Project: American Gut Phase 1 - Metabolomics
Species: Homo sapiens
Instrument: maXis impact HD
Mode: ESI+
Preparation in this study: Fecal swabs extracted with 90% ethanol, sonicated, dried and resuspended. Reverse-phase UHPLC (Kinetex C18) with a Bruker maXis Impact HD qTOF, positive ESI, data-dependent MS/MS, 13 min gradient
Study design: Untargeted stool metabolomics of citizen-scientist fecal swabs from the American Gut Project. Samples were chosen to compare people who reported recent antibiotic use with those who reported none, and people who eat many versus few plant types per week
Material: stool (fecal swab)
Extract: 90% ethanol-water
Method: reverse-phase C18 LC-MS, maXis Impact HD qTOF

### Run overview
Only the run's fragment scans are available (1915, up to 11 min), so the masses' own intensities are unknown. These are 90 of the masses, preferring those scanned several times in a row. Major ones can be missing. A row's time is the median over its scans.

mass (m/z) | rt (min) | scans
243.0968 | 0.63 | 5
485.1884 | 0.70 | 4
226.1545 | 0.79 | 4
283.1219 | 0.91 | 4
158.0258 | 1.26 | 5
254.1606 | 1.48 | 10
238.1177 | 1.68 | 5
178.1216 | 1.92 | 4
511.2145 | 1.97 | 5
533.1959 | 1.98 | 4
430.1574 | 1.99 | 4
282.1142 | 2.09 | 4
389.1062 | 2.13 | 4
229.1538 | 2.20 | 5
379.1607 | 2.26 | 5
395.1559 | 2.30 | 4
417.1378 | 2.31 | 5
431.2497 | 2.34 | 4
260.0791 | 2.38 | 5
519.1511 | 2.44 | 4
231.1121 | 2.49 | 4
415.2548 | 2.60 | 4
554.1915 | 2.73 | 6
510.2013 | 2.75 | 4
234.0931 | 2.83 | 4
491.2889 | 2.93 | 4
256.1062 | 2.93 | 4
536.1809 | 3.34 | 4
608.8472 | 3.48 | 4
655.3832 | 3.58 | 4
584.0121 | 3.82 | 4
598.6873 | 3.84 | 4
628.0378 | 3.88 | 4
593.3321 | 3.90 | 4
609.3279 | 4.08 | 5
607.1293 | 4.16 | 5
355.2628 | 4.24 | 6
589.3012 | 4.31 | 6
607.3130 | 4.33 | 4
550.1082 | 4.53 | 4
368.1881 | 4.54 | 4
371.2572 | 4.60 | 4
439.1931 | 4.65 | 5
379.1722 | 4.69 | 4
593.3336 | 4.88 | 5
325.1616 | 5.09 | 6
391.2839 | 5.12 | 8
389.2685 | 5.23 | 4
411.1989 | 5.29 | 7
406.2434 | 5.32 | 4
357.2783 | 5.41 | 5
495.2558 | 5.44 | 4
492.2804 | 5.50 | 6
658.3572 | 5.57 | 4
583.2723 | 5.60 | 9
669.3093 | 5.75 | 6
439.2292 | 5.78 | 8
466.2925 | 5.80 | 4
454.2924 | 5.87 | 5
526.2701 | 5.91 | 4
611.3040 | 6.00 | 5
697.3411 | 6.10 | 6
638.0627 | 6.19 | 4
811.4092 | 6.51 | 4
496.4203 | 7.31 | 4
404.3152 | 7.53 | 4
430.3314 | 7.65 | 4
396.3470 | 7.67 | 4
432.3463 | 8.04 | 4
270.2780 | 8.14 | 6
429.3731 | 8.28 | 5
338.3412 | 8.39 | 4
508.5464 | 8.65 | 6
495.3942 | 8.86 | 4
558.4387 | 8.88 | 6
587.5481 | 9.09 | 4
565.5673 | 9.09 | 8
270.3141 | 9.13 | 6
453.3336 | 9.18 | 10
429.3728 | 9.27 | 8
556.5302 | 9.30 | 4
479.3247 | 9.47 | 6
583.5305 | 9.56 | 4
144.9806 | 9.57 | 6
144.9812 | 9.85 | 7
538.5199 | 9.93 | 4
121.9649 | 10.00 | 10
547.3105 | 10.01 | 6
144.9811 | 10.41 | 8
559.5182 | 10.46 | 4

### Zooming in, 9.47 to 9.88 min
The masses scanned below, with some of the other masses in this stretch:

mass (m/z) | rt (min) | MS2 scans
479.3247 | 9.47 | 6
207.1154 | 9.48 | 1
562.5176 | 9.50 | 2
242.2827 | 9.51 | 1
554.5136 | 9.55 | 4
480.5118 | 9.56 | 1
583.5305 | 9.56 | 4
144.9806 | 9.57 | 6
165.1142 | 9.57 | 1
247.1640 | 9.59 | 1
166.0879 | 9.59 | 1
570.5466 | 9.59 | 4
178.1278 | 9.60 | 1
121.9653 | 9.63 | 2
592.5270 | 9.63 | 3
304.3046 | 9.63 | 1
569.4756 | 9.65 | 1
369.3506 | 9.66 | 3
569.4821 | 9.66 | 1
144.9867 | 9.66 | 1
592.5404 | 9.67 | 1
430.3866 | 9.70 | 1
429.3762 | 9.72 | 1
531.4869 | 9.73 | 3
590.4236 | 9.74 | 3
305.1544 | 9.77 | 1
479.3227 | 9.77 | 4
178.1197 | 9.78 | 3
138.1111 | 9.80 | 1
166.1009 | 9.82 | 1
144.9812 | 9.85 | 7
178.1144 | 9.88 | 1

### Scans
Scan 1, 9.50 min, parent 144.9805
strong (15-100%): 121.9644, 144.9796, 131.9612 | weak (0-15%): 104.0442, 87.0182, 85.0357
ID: Tentative composition C2H7ClO3P+. A better scan would help confirm this. Some main peaks are unassigned, so the spectrum may be mixed.

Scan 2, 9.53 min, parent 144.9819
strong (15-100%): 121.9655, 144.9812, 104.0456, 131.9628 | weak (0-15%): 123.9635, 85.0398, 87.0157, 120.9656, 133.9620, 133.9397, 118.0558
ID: Tentative composition C5H2N2NaS+. A better scan would help confirm this. Some main peaks are unassigned, so the spectrum may be mixed.

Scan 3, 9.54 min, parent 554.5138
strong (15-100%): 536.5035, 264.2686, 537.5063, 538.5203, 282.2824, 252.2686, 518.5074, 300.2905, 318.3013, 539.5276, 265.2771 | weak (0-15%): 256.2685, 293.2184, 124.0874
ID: A weak lead: Cer 34:1;O3, C34H67NO4, [M+H]+. A better scan would help confirm this. (p = 0.69).
Peak formulas, by exact mass: 252.2686 = C17H34N+; 264.2686 = C18H34N+; 536.5035 = C34H66NO3+

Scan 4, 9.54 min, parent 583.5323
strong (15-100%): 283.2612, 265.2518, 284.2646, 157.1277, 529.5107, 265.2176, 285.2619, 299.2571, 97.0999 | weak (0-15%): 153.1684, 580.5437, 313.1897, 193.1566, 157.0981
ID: Composition C36H71O5+; not identified further. A better scan would help confirm this. (p = 0.92).
Peak formulas, by exact mass: 97.0999 = C7H13+; 193.1566 = C13H21O+; 265.2518 = C18H33O+; 283.2612 = C18H35O2+; 299.2571 = C18H35O3+
Possible structures for C36H70O5 [M+H]+ (probability): 0.17 12-(7-hydroxyoctadecanoyloxy)octadecanoic acid, CCCCCCCCCCCC(O)CCCCCC(=O)OC(CCCCCC)CCCCCCCCCCC(=O)O; 0.14 12-(12-hydroxyoctadecanoyloxy)octadecanoic acid, CCCCCCC(O)CCCCCCCCCCC(=O)OC(CCCCCC)CCCCCCCCCCC(=O)O; 0.69 other

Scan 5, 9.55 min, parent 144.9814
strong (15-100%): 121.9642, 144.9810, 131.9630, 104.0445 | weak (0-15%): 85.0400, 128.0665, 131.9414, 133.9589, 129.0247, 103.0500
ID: Tentative composition C2H7ClO3P+. A better scan would help confirm this. Some main peaks are unassigned, so the spectrum may be mixed.

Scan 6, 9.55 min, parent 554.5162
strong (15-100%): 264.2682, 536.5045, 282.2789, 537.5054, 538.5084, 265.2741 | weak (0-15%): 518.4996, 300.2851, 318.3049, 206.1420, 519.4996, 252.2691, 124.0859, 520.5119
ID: Composition C34H68NO4+; not identified further. A better scan would help confirm this.

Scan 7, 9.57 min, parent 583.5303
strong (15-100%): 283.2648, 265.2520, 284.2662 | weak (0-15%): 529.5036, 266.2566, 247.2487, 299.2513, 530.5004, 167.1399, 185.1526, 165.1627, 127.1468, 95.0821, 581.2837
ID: Composition C36H71O5+; not identified further. A better scan would help confirm this.

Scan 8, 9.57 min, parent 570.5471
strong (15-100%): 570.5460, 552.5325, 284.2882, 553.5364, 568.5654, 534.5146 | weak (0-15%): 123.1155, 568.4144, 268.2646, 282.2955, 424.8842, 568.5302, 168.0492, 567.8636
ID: Tentative composition C35H72NO4+.

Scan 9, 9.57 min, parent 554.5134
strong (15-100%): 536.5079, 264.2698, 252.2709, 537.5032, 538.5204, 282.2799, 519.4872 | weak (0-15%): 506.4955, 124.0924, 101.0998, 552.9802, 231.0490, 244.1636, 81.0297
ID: Composition C34H68NO4+; not identified further. A better scan would help confirm this.

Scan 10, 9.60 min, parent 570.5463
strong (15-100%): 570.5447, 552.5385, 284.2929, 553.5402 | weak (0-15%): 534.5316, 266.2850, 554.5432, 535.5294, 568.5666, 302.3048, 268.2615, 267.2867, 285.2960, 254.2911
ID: Composition C35H72NO4+; not identified further. A better scan would help confirm this.

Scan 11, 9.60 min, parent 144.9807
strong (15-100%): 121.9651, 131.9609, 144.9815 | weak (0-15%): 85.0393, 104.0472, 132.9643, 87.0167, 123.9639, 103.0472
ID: Tentative composition C2H7ClO3P+. A better scan would help confirm this. Some main peaks are unassigned, so the spectrum may be mixed.

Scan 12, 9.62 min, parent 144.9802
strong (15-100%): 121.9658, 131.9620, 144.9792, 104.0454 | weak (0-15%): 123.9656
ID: Tentative composition C2H7ClO3P+. A better scan would help confirm this. Some main peaks are unassigned, so the spectrum may be mixed.

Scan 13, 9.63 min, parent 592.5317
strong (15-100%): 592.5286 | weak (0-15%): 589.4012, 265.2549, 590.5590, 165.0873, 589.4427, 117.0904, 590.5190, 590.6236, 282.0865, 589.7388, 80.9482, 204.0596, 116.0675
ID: Tentative composition C37H70NO4+. A better scan would help confirm this.

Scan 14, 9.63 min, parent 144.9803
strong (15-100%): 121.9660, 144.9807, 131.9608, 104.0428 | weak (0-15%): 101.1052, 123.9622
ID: Tentative composition C2H7ClO3P+. A better scan would help confirm this. Some main peaks are unassigned, so the spectrum may be mixed.

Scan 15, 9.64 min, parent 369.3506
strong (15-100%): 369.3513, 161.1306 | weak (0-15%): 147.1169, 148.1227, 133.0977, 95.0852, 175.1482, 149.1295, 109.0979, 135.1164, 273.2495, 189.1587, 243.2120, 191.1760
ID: Composition C27H45+; not identified further. Possibly formed in the source.

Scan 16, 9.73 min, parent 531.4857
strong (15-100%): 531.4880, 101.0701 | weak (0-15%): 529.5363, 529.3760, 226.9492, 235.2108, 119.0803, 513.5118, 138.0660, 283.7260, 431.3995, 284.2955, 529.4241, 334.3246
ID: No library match. No formula scored well. Small ions: 119.0803 C4H11N2O2+, 101.0701 C4H9N2O+.

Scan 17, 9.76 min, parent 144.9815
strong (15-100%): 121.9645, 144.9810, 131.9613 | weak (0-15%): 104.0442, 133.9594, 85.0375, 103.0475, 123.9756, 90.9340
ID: Likely inorganic or metal-containing ion. (p = 0.80)

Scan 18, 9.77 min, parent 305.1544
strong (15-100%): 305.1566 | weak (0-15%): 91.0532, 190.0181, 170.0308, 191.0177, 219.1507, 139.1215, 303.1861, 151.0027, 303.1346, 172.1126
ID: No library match. No formula scored well. Small ions: 91.0532 C7H7+. Possible markers: 91.0532 (benzyl or tropylium).

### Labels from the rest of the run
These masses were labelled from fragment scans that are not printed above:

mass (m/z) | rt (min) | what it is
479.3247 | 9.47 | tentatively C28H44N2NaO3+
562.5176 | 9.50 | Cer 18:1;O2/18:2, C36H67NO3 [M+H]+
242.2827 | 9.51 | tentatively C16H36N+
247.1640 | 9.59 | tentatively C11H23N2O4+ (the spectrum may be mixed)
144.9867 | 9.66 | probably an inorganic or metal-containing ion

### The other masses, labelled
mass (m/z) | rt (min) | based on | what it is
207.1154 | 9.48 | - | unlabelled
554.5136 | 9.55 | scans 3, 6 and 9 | tentatively Cer 34:1;O3, C34H67NO4 [M+H]+
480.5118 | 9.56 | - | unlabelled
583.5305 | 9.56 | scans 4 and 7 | probably C36H71O5+
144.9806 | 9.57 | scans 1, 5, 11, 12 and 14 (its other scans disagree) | tentatively C2H7ClO3P+ (the spectrum may be mixed)
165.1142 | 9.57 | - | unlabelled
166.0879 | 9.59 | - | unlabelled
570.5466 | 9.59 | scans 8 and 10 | tentatively C35H72NO4+
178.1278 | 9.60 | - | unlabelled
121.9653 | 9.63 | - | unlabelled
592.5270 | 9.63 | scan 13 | tentatively C37H70NO4+
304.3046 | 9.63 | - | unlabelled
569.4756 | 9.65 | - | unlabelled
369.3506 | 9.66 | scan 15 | probably C27H45+
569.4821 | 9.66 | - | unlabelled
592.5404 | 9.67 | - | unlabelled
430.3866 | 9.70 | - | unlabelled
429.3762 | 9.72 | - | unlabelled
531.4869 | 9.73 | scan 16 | unlabelled
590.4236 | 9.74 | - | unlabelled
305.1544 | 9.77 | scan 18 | unlabelled
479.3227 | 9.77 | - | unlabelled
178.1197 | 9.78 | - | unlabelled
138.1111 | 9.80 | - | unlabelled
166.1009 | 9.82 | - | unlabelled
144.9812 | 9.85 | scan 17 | probably an inorganic or metal-containing ion
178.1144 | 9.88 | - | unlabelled